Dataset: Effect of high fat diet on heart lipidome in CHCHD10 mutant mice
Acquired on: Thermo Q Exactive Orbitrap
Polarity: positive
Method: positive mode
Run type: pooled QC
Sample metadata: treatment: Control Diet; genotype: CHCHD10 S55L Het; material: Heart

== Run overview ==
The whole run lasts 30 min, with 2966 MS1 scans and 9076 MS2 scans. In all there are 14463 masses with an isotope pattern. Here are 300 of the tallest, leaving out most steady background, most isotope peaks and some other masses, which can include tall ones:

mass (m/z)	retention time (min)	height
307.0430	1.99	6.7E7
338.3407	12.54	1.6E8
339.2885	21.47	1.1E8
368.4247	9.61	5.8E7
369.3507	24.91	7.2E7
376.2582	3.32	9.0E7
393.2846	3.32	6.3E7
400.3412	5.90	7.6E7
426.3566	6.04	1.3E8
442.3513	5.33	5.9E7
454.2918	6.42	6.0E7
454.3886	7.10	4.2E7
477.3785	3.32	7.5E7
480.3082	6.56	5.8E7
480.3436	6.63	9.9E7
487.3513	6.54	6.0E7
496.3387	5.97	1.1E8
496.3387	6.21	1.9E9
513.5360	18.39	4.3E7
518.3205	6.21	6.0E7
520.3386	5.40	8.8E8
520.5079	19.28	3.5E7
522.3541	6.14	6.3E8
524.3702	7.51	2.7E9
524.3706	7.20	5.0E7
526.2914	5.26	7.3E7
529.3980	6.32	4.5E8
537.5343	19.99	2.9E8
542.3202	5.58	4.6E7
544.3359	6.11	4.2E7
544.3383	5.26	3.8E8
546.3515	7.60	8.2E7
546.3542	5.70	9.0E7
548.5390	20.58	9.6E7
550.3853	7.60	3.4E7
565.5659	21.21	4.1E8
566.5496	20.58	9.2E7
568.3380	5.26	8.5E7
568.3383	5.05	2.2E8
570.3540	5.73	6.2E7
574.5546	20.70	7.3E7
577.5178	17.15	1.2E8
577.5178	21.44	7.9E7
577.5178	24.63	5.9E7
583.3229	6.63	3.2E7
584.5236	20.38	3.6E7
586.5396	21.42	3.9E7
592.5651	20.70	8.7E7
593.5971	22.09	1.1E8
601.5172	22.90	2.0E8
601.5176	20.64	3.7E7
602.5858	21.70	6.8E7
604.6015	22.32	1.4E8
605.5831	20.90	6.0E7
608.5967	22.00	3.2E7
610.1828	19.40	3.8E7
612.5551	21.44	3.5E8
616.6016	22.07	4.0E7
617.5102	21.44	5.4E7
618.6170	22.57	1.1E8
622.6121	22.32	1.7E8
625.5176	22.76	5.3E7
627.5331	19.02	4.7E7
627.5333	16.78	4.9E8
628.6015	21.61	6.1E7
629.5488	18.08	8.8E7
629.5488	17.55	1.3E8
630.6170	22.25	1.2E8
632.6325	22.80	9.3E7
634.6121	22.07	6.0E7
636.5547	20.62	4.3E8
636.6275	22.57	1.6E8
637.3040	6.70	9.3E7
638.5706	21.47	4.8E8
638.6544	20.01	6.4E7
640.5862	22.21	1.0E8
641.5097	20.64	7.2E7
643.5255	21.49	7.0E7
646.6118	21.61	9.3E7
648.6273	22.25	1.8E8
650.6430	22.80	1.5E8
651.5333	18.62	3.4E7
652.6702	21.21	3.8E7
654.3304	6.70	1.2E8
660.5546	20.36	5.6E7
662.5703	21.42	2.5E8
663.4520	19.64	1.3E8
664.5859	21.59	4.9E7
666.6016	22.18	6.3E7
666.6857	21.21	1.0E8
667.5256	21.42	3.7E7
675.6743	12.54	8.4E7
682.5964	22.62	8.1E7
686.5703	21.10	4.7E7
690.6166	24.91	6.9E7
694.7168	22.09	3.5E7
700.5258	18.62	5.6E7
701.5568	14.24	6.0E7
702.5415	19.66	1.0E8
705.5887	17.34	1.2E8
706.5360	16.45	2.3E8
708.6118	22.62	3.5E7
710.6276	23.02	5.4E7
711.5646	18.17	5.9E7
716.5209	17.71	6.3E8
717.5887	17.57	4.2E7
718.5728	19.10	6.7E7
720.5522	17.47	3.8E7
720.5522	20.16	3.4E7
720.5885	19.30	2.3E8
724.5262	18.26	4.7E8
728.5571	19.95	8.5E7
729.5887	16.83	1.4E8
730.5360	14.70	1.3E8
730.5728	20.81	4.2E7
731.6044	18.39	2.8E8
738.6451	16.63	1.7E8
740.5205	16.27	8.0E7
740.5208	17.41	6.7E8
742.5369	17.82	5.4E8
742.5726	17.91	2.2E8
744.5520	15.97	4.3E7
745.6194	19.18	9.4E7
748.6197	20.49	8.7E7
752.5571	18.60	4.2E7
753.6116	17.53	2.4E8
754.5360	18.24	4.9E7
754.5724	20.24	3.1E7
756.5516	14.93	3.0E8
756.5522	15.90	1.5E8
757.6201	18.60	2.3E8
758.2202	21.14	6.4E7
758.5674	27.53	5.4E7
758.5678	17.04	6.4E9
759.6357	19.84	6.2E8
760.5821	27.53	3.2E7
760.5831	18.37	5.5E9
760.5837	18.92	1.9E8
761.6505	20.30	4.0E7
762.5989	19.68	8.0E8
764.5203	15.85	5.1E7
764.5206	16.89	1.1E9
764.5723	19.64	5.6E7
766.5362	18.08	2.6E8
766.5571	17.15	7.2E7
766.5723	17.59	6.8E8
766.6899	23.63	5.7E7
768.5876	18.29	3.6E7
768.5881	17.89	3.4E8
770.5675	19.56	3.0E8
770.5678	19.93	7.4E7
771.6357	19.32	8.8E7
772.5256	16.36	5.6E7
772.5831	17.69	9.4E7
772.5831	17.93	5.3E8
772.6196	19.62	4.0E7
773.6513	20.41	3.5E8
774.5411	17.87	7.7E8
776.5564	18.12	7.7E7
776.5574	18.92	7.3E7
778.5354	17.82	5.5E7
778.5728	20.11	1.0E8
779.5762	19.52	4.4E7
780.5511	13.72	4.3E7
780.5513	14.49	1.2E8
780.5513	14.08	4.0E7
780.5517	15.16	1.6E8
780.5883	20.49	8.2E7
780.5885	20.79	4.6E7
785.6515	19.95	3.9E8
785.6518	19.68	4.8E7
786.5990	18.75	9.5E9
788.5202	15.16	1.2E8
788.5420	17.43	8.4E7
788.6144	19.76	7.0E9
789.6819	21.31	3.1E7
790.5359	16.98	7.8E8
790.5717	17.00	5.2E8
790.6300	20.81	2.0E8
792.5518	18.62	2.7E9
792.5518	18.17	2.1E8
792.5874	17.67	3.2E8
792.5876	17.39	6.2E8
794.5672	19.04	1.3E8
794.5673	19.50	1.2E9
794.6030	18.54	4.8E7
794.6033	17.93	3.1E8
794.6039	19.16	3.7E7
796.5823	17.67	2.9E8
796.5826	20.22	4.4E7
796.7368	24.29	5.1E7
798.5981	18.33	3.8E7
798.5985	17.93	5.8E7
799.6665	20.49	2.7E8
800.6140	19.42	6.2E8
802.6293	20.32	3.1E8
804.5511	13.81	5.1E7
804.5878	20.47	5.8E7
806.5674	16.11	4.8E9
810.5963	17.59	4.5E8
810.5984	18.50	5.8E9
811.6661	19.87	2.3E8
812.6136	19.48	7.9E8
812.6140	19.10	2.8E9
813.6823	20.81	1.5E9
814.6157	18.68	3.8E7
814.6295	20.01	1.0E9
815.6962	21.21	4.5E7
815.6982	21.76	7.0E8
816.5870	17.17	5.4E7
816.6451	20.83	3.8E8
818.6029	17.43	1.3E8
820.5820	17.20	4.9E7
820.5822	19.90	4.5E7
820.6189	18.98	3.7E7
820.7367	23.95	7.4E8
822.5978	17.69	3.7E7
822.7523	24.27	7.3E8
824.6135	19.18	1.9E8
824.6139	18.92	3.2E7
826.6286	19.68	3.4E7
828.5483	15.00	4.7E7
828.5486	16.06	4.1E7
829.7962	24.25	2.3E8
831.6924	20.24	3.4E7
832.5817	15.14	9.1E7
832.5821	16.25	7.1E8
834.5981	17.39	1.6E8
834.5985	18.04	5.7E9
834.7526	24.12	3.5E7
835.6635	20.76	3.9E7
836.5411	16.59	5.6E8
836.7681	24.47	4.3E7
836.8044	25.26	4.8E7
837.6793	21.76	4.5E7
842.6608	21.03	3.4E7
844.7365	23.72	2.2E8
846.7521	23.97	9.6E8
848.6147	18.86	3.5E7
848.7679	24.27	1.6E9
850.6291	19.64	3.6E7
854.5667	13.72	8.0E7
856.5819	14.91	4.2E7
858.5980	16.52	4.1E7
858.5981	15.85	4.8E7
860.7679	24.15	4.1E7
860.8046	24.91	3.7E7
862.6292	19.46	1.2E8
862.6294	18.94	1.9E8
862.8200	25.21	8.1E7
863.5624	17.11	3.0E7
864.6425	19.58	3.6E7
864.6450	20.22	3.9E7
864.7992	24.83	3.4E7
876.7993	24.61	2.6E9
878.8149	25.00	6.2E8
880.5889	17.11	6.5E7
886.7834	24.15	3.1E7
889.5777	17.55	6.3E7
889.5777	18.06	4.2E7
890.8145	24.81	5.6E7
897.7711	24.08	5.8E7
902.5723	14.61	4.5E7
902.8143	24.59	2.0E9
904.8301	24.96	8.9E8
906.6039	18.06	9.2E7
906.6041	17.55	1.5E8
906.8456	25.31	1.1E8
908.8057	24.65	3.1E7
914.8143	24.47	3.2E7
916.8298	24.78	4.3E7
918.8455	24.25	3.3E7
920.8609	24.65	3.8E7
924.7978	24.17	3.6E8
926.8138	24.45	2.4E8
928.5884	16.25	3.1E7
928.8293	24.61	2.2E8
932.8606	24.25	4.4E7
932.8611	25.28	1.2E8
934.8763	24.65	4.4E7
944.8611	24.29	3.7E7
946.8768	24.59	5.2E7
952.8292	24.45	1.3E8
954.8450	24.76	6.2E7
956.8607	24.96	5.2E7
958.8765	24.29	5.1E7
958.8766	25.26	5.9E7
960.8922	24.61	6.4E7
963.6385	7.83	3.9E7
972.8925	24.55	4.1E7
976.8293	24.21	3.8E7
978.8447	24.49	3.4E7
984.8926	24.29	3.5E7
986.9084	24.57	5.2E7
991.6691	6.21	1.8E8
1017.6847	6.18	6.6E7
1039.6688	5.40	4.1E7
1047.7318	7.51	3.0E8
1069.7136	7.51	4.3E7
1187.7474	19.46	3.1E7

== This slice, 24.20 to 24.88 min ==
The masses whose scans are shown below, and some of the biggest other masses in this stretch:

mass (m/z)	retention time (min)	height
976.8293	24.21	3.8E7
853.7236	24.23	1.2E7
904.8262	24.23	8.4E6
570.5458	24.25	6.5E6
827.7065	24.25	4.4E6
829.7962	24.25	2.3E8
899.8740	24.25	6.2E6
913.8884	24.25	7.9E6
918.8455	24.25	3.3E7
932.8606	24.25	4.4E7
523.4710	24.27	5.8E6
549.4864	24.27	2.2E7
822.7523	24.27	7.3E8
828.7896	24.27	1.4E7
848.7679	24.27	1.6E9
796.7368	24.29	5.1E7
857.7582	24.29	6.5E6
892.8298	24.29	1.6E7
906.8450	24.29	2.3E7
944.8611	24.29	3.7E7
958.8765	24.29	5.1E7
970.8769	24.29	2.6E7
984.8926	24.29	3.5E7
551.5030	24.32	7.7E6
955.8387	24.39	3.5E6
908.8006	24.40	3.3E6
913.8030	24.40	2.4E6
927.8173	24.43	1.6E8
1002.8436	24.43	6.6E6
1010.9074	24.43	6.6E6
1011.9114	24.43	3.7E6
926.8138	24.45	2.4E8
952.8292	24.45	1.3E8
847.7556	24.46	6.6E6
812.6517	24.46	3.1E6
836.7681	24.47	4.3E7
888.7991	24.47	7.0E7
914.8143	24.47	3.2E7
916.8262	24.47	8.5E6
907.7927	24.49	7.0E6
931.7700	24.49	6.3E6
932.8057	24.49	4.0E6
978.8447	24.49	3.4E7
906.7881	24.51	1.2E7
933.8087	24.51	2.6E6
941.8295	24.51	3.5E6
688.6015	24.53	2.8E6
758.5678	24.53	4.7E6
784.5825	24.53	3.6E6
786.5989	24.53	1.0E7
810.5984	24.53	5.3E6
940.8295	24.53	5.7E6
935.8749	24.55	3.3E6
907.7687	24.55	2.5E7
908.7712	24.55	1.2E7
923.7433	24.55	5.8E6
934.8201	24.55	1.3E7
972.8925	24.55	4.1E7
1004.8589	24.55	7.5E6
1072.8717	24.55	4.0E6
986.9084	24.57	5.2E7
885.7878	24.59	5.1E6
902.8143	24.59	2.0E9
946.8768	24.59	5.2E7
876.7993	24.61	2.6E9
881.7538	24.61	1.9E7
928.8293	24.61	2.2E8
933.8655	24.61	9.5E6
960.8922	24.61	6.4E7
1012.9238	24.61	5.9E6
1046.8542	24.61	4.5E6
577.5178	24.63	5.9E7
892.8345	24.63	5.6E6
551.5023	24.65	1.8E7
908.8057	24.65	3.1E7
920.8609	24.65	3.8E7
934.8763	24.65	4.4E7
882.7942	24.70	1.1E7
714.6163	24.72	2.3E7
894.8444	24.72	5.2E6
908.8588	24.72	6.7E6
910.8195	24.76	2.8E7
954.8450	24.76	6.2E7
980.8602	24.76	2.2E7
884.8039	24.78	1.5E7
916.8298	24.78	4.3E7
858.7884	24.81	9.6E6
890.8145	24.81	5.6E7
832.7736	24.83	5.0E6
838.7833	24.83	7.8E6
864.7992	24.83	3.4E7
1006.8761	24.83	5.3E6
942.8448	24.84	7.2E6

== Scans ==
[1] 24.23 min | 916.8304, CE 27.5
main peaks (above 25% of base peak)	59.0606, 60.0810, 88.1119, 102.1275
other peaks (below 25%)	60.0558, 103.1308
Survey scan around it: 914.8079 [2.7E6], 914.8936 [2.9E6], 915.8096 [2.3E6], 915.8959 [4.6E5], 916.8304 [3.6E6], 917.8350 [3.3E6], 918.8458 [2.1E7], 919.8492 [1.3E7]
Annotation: Ion formula probably C58H110NO6+. Likely class: Glycerolipids.

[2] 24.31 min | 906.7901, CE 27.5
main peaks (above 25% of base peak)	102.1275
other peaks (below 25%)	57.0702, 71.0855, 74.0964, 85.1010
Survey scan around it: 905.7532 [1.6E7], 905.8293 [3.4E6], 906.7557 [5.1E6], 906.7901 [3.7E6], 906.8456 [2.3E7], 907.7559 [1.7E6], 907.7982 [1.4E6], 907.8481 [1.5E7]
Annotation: Ion formula probably C59H104NO5+. The spectrum may be mixed.
Peaks:
- 57.0702 = C4H9+
- 71.0855 = C5H11+
- 85.1010 = C6H13+

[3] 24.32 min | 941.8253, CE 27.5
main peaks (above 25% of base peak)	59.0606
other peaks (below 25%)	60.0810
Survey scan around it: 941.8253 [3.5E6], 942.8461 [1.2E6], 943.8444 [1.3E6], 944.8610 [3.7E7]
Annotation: The ion is C59H109N2O6+. This ion alone may not settle the call.
Peaks:
- 59.0606 = C2H7N2+
- 60.0810 = C3H10N+

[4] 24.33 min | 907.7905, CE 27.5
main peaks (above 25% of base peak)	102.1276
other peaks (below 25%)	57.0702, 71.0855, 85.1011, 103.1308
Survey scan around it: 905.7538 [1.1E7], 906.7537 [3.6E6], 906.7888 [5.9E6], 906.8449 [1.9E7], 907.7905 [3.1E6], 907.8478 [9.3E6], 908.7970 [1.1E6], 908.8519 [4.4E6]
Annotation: Fragments with one fitting formula: 102.1276 C6H16N+, 71.0855 C5H11+, 57.0702 C4H9+. The spectrum may be mixed.

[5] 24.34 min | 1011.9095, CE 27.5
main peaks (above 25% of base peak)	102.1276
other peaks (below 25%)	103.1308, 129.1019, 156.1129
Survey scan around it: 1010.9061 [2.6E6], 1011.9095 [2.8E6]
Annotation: Fragments with one fitting formula: 156.1129 C7H14N3O+, 129.1019 C6H13N2O+, 102.1276 C6H16N+.

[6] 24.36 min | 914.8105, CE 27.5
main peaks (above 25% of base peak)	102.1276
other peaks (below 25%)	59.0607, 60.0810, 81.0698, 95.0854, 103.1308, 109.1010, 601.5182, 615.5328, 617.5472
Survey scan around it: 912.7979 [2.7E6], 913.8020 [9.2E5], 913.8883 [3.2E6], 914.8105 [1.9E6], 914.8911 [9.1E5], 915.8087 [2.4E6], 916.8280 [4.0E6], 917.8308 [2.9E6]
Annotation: The ion is C58H108NO6+. Likely class: Glycerolipids. This scan alone may not settle the call.
Peaks:
- 81.0698 = C6H9+
- 95.0854 = C7H11+
- 109.1010 = C8H13+
- 601.5182 = C39H69O4+
- 615.5328 = C40H71O4+
- 617.5472 = C40H73O4+

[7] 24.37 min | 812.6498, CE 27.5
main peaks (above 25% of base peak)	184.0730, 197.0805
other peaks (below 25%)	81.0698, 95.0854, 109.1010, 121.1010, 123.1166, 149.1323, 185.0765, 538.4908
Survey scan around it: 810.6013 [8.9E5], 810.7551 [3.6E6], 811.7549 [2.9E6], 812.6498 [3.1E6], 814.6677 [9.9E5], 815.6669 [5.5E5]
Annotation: The ion is best explained as C47H91NO7P+.
Peaks:
- 81.0698 = C6H9+
- 95.0854 = C7H11+
- 109.1010 = C8H13+
- 121.1010 = C9H13+
- 123.1166 = C9H15+
- 149.1323 = C11H17+
- 197.0805 = C10H13O4+

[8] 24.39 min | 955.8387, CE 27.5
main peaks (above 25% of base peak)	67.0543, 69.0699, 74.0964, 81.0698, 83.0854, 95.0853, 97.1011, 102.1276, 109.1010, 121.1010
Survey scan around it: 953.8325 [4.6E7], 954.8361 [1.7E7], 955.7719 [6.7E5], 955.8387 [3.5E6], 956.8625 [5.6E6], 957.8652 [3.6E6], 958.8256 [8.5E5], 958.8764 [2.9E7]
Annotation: Fragments with one fitting formula: 121.1010 C9H13+, 109.1010 C8H13+, 102.1276 C6H16N+, 97.1011 C7H13+, 95.0853 C7H11+, 83.0854 C6H11+, 81.0698 C6H9+, 74.0964 C4H12N+, 69.0699 C5H9+, 67.0543 C5H7+.

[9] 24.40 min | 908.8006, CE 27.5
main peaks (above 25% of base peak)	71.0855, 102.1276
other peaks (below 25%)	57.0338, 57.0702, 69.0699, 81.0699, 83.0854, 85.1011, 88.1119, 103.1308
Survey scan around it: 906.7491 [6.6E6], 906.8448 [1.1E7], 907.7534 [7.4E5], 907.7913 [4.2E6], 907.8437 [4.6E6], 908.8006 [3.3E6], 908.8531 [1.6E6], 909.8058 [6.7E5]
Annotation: Fragments with one fitting formula: 102.1276 C6H16N+, 85.1011 C6H13+, 83.0854 C6H11+, 81.0699 C6H9+, 71.0855 C5H11+, 69.0699 C5H9+, 57.0702 C4H9+, 57.0338 C3H5O+.

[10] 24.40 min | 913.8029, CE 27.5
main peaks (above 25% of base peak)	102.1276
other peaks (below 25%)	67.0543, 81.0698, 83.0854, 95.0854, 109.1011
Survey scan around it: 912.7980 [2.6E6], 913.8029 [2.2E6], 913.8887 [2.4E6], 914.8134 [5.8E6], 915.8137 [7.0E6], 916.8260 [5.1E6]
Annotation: The ion is C58H106NO6+. Likely class: Glycerolipids. The selected precursor is its M+1 isotope peak. The spectrum may be mixed.

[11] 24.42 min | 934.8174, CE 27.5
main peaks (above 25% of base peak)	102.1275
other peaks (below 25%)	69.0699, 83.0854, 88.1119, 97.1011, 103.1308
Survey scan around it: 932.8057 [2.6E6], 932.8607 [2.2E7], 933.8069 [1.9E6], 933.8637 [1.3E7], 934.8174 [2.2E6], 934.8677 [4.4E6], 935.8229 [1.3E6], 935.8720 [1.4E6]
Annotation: Ion formula probably C61H108NO5+. The spectrum may be mixed.
Peaks:
- 69.0699 = C5H9+
- 83.0854 = C6H11+
- 97.1011 = C7H13+

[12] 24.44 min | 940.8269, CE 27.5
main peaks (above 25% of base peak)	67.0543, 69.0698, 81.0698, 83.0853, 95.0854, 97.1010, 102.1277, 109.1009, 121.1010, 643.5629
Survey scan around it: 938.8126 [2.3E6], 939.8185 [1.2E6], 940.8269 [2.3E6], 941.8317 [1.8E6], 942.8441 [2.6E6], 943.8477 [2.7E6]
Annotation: The ion is C60H110NO6+. Likely class: Glycerolipids.
Peaks:
- 67.0543 = C5H7+
- 69.0698 = C5H9+
- 81.0698 = C6H9+
- 83.0853 = C6H11+
- 95.0854 = C7H11+
- 97.1010 = C7H13+
- 109.1009 = C8H13+
- 121.1010 = C9H13+
- 643.5629 = C42H75O4+

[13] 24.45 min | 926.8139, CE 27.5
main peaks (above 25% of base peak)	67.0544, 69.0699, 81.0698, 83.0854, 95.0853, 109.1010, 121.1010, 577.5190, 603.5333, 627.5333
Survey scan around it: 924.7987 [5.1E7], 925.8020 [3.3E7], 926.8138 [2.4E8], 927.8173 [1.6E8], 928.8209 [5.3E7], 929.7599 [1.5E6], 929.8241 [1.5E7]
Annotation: [M+NH4]+ of TG 56:5, C59H104O6 (rule-based lipid annotation). Sum composition; the individual chains are not resolved.
Peaks:
- 67.0544 = C5H7+
- 69.0699 = C5H9+
- 81.0698 = C6H9+
- 83.0854 = C6H11+
- 95.0853 = C7H11+
- 109.1010 = C8H13+
- 121.1010 = C9H13+
- 577.5190 = C37H69O4+
- 603.5333 = C39H71O4+
- 627.5333 = C41H71O4+

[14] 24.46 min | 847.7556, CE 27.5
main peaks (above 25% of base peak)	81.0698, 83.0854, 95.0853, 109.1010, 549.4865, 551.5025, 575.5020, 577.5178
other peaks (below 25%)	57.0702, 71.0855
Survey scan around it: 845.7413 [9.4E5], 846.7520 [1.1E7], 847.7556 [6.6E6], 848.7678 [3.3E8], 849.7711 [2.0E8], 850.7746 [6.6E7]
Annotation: Ion formula probably C53H100NO6+.

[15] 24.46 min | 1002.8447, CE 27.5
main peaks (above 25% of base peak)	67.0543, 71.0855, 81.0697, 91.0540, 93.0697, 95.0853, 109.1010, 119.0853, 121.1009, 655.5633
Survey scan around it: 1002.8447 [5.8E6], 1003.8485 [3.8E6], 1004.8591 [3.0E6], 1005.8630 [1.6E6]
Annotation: The ion is C65H112NO6+. Likely class: Glycerolipids.
Peaks:
- 67.0543 = C5H7+
- 71.0855 = C5H11+
- 81.0697 = C6H9+
- 91.0540 = C7H7+
- 93.0697 = C7H9+
- 95.0853 = C7H11+
- 109.1010 = C8H13+
- 119.0853 = C9H11+
- 121.1009 = C9H13+
- 655.5633 = C43H75O4+

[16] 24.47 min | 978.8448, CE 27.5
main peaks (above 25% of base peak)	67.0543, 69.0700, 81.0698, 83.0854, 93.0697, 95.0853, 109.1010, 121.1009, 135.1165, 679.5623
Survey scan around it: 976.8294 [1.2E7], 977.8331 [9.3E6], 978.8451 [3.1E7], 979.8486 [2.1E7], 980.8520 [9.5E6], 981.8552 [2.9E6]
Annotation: The ion is C63H112NO6+. Likely class: Glycerolipids.
Peaks:
- 67.0543 = C5H7+
- 69.0700 = C5H9+
- 81.0698 = C6H9+
- 83.0854 = C6H11+
- 93.0697 = C7H9+
- 95.0853 = C7H11+
- 109.1010 = C8H13+
- 121.1009 = C9H13+
- 135.1165 = C10H15+

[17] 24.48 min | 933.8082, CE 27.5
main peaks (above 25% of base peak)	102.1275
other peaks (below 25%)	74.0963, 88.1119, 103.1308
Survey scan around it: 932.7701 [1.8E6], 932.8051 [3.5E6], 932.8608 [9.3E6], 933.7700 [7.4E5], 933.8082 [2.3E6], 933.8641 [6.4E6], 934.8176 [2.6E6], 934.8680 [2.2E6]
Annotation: Ion formula probably C61H106NO5+. The selected precursor is its M+1 isotope peak. The spectrum may be mixed.

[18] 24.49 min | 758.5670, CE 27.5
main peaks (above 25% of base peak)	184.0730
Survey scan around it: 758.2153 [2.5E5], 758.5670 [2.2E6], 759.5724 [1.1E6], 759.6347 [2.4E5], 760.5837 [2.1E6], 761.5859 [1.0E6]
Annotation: C42H81NO8P+; most likely C42H80NO8P as [M+H]+. No structure assigned. Likely class: Glycerophospholipids.

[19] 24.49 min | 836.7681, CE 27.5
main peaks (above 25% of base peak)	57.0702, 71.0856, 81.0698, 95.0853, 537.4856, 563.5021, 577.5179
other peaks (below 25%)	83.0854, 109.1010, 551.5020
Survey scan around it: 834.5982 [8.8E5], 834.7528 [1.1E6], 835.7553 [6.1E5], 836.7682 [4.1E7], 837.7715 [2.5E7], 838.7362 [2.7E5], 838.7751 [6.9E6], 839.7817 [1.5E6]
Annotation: Lipid: TG 49:1 (C52H98O6, [M+NH4]+). Sum composition; the individual chains are not resolved.
Peaks:
- 57.0702 = C4H9+
- 71.0856 = C5H11+
- 81.0698 = C6H9+
- 83.0854 = C6H11+
- 95.0853 = C7H11+
- 109.1010 = C8H13+
- 537.4856 = C34H65O4+
- 551.5020 = C35H67O4+
- 563.5021 = C36H67O4+
- 577.5179 = C37H69O4+

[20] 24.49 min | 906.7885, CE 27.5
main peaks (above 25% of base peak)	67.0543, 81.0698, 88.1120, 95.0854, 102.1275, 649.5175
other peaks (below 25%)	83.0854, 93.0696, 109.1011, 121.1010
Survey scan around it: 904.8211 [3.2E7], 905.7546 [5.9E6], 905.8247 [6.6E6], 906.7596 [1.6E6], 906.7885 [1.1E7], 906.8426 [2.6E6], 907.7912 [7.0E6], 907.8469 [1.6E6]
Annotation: Ion formula probably C57H105NNaO5+. This ion alone may not settle the call.
Peaks:
- 67.0543 = C5H7+
- 81.0698 = C6H9+
- 83.0854 = C6H11+
- 88.1120 = C5H14N+
- 93.0696 = C7H9+
- 95.0854 = C7H11+
- 102.1275 = C6H16N+
- 109.1011 = C8H13+
- 121.1010 = C9H13+
- 649.5175 = C41H70NaO4+

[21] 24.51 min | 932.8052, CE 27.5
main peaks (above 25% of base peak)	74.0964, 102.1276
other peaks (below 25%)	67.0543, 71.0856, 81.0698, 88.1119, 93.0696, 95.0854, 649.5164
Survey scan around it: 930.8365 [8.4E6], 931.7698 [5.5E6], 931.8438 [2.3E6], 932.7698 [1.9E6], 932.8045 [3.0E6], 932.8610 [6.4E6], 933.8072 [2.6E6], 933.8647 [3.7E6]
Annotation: Ion formula probably C61H106NO5+. The spectrum may be mixed.
Peaks:
- 67.0543 = C5H7+
- 71.0856 = C5H11+
- 81.0698 = C6H9+
- 93.0696 = C7H9+
- 95.0854 = C7H11+
- 649.5164 = C43H69O4+

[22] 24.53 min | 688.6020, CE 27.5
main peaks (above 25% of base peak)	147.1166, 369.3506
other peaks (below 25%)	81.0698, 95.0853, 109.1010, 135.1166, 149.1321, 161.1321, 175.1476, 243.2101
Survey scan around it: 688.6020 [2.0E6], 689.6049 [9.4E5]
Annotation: Fragments are those of a cholesteryl ester. Mass fits CE 20:5, C47H74O2, as [M+NH4]+. Double-bond position and branching are not determined.
Peaks:
- 81.0698 = C6H9+
- 95.0853 = C7H11+
- 109.1010 = C8H13+
- 135.1166 = C10H15+
- 147.1166 = C11H15+
- 149.1321 = C11H17+
- 161.1321 = C12H17+
- 175.1476 = C13H19+
- 243.2101 = C18H27+
- 369.3506 = C27H45+

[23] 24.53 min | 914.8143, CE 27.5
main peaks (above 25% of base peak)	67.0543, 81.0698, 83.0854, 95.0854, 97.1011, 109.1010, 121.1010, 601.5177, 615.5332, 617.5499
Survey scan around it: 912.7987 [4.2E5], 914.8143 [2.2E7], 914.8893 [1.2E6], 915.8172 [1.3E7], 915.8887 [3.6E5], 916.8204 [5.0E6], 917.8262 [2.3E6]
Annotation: The ion is C58H108NO6+.
Peaks:
- 67.0543 = C5H7+
- 81.0698 = C6H9+
- 83.0854 = C6H11+
- 95.0854 = C7H11+
- 97.1011 = C7H13+
- 109.1010 = C8H13+
- 121.1010 = C9H13+
- 601.5177 = C39H69O4+
- 615.5332 = C40H71O4+
- 617.5499 = C40H73O4+

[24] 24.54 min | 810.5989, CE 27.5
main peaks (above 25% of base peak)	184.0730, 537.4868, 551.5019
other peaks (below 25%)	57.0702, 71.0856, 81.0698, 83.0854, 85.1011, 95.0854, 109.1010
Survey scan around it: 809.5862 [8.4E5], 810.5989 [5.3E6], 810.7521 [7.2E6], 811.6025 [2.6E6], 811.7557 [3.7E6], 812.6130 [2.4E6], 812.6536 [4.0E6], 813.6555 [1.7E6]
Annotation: Ion formula probably C44H86NNaO8P+. Likely class: Glycerophospholipids. This ion alone may not settle the call. The spectrum may be mixed.
Peaks:
- 57.0702 = C4H9+
- 71.0856 = C5H11+
- 81.0698 = C6H9+
- 83.0854 = C6H11+
- 85.1011 = C6H13+
- 95.0854 = C7H11+
- 109.1010 = C8H13+
- 537.4868 = C34H65O4+

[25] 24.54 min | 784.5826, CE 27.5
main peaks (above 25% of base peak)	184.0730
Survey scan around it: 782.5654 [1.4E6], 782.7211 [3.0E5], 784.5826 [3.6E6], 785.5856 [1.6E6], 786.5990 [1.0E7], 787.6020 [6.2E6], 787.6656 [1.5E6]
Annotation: C44H83NO8P+; most likely C44H82NO8P as [M+H]+. No structure assigned. Likely class: Glycerophospholipids.

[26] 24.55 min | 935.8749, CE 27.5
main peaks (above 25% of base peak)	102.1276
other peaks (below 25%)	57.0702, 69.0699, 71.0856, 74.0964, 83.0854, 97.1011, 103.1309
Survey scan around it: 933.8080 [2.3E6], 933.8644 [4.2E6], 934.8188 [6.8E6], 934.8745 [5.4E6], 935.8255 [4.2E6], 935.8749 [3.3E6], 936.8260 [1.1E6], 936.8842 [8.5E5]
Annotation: Fragments with one fitting formula: 102.1276 C6H16N+, 97.1011 C7H13+, 83.0854 C6H11+, 74.0964 C4H12N+, 71.0856 C5H11+, 69.0699 C5H9+, 57.0702 C4H9+. The spectrum may be mixed.

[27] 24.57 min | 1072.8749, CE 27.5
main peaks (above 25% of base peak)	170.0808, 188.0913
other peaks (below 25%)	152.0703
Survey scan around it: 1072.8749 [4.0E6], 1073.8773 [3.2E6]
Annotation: Fragments with one fitting formula: 170.0808 C8H12NO3+, 152.0703 C8H10NO2+.

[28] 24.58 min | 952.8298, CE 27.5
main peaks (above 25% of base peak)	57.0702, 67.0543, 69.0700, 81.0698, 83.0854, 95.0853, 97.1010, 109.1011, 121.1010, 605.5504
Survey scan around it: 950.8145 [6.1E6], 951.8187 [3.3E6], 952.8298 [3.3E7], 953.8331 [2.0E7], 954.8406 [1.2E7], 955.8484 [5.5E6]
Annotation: Level 3: TG 58:6 | C61H106O6 | [M+NH4]+.
Peaks:
- 57.0702 = C4H9+
- 67.0543 = C5H7+
- 69.0700 = C5H9+
- 81.0698 = C6H9+
- 83.0854 = C6H11+
- 95.0853 = C7H11+
- 97.1010 = C7H13+
- 109.1011 = C8H13+
- 121.1010 = C9H13+
- 605.5504 = C39H73O4+

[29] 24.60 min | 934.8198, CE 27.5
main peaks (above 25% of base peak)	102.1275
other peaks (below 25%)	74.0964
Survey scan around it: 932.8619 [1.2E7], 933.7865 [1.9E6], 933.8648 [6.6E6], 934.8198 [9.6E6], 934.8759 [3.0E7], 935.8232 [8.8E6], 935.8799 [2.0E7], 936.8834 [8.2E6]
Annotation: Ion formula probably C61H108NO5+. The spectrum may be mixed.

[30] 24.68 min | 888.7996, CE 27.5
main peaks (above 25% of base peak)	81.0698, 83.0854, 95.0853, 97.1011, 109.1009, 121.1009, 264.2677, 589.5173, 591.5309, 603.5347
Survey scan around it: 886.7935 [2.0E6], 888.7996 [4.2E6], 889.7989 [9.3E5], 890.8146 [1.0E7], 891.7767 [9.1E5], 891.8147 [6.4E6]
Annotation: The ion is C56H106NO6+. Likely class: Glycerolipids.
Peaks:
- 81.0698 = C6H9+
- 83.0854 = C6H11+
- 95.0853 = C7H11+
- 97.1011 = C7H13+
- 109.1009 = C8H13+
- 121.1009 = C9H13+
- 264.2677 = C18H34N+
- 589.5173 = C38H69O4+
- 603.5347 = C39H71O4+

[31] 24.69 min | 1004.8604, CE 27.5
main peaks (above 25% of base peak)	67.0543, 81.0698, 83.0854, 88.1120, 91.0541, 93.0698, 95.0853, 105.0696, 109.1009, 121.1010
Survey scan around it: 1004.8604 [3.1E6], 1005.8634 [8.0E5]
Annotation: The ion is C65H114NO6+. Likely class: Glycerolipids.
Peaks:
- 67.0543 = C5H7+
- 81.0698 = C6H9+
- 83.0854 = C6H11+
- 91.0541 = C7H7+
- 93.0698 = C7H9+
- 95.0853 = C7H11+
- 105.0696 = C8H9+
- 109.1009 = C8H13+
- 121.1010 = C9H13+

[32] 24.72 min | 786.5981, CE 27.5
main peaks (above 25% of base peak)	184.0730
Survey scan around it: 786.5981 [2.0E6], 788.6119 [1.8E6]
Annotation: The ion is C44H85NO8P+. Likely class: Glycerophospholipids.

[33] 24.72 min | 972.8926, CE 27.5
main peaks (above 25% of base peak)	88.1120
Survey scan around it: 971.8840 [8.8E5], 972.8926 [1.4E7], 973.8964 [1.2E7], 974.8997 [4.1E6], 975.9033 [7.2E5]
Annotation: Ion formula probably C62H118NO6+. This scan alone may not settle the call.

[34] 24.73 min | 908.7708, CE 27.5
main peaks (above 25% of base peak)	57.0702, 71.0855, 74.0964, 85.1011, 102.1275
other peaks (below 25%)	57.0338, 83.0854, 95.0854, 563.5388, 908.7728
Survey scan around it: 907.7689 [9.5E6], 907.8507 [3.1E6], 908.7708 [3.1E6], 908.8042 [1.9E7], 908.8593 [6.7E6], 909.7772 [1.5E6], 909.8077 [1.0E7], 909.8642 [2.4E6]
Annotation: Ion formula probably C57H104NaO6+. The selected precursor is its M+1 isotope peak. The spectrum may be mixed.

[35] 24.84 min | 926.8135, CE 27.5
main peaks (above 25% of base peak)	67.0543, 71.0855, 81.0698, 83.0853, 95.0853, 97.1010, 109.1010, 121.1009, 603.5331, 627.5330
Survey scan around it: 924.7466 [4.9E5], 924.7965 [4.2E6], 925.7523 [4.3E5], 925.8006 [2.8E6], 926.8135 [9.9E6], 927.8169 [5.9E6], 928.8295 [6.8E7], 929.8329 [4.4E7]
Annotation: Ion formula probably C59H108NO6+.
Peaks:
- 67.0543 = C5H7+
- 71.0855 = C5H11+
- 81.0698 = C6H9+
- 83.0853 = C6H11+
- 95.0853 = C7H11+
- 97.1010 = C7H13+
- 109.1010 = C8H13+
- 121.1009 = C9H13+
- 603.5331 = C39H71O4+
- 627.5330 = C41H71O4+

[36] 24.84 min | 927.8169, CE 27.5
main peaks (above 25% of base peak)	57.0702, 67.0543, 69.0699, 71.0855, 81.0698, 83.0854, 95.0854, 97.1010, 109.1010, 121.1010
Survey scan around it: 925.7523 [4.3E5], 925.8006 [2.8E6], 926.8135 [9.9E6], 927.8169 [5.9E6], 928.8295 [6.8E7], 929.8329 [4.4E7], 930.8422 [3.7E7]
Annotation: Ion formula probably C59H108NO6+.

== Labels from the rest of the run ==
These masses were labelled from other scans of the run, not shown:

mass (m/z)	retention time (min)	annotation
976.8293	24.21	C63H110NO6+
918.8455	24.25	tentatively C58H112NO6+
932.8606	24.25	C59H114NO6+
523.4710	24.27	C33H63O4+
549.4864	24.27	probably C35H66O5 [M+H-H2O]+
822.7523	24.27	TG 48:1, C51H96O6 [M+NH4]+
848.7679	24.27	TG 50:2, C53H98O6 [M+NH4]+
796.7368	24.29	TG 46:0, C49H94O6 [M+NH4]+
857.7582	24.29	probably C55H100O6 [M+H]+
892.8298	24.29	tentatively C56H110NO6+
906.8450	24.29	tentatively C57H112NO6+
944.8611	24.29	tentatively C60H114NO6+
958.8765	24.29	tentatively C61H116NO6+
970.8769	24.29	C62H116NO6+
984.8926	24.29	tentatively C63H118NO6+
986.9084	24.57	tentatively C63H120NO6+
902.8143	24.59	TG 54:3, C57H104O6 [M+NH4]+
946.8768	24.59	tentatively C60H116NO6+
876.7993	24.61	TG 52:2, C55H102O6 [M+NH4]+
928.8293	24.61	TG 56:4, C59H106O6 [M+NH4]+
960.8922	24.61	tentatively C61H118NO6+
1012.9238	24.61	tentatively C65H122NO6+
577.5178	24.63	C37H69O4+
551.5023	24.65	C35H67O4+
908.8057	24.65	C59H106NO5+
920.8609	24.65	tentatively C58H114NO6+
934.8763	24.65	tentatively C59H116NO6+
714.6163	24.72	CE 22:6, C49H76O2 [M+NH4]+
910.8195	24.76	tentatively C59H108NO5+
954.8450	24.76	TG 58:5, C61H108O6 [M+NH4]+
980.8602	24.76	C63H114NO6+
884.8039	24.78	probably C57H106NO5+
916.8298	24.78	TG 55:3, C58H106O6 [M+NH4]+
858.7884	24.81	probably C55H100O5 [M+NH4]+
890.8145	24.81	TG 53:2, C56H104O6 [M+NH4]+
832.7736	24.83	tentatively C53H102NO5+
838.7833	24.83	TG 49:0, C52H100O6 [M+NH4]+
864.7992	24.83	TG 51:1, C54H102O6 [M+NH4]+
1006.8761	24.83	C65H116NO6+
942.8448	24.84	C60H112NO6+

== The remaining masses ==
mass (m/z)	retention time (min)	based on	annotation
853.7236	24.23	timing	probably [M+Na]+ of the molecule that gives 848.7679 (TG 50:2)
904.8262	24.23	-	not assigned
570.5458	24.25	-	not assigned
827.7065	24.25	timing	probably [M+Na]+ of the molecule that gives 822.7523 (TG 48:1)
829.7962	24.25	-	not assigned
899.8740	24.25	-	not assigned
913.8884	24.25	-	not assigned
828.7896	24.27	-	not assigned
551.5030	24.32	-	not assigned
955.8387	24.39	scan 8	not assigned
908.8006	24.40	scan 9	not assigned
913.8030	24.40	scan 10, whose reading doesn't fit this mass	not assigned
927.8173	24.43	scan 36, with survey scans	probably an isotope peak of 926.8138
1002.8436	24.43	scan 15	C65H112NO6+
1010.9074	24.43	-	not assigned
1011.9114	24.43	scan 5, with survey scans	probably an isotope peak of 1010.9074
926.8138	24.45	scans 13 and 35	TG 56:5, C59H104O6 [M+NH4]+
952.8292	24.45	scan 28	TG 58:6, C61H106O6 [M+NH4]+
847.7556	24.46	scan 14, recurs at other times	perhaps an isotope peak of C53H100NO6+ (perhaps background, or a peak's tail)
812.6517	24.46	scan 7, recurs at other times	C47H91NO7P+ (perhaps background, or a peak's tail)
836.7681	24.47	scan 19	TG 49:1, C52H98O6 [M+NH4]+
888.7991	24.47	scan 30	C56H106NO6+
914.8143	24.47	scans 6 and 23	probably C58H108NO6+
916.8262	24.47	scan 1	tentatively C58H110NO6+
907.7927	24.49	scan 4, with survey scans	probably an isotope peak of 906.7881
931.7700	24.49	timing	probably [M+Na]+ of the molecule that gives 926.8138 (TG 56:5)
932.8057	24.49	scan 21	tentatively C61H106NO5+ (the spectrum may be mixed)
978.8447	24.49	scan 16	C63H112NO6+
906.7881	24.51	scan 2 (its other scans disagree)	tentatively C59H104NO5+ (the spectrum may be mixed)
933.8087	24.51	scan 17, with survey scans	probably an isotope peak of 932.8057
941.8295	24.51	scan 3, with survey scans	probably an isotope peak of 940.8295, and not the ion that its scan alone suggests
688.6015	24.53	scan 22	CE 20:5, C47H74O2 [M+NH4]+
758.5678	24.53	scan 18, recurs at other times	probably C42H80NO8P [M+H]+ (perhaps background, or a peak's tail)
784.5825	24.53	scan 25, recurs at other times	probably C44H82NO8P [M+H]+ (perhaps background, or a peak's tail)
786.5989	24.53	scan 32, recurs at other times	C44H85NO8P+ (perhaps background, or a peak's tail)
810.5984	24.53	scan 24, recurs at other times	tentatively C44H86NNaO8P+ (the spectrum may be mixed) (perhaps background, or a peak's tail)
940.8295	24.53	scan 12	C60H110NO6+
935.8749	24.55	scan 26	not assigned
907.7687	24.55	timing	probably [M+Na]+ of the molecule that gives 902.8143 (TG 54:3)
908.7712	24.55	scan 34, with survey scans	probably an isotope peak of 907.7687
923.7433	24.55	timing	probably [M+K]+ of the molecule that gives 902.8143 (TG 54:3)
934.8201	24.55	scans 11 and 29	tentatively C61H108NO5+ (the spectrum may be mixed)
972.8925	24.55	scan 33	tentatively C62H118NO6+
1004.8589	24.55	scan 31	C65H114NO6+
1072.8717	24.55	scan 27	not assigned
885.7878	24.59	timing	probably [M+H]+ of the molecule that gives 902.8143 (TG 54:3)
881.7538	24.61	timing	probably [M+Na]+ of the molecule that gives 876.7993 (TG 52:2)
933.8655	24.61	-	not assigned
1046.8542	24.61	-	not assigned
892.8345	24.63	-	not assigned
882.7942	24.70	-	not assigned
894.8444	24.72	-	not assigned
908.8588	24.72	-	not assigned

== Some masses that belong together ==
- At 24.27 min, 2 masses probably come from one molecule, TG 50:2 (C53H98O6): 848.7679 [M+NH4]+ and 853.7236 [M+Na]+.
- At 24.27 min, 2 masses probably come from one molecule, TG 48:1 (C51H96O6): 822.7523 [M+NH4]+ and 827.7065 [M+Na]+.
- At 24.45 min, 2 masses probably come from one molecule, TG 56:5 (C59H104O6): 926.8138 [M+NH4]+ and 931.7700 [M+Na]+.
- At 24.59 min, 4 masses probably come from one molecule, TG 54:3 (C57H104O6): 902.8143 [M+NH4]+, 885.7878 [M+H]+, 907.7687 [M+Na]+ and 923.7433 [M+K]+.
- At 24.61 min, 2 masses probably come from one molecule, TG 52:2 (C55H102O6): 876.7993 [M+NH4]+ and 881.7538 [M+Na]+.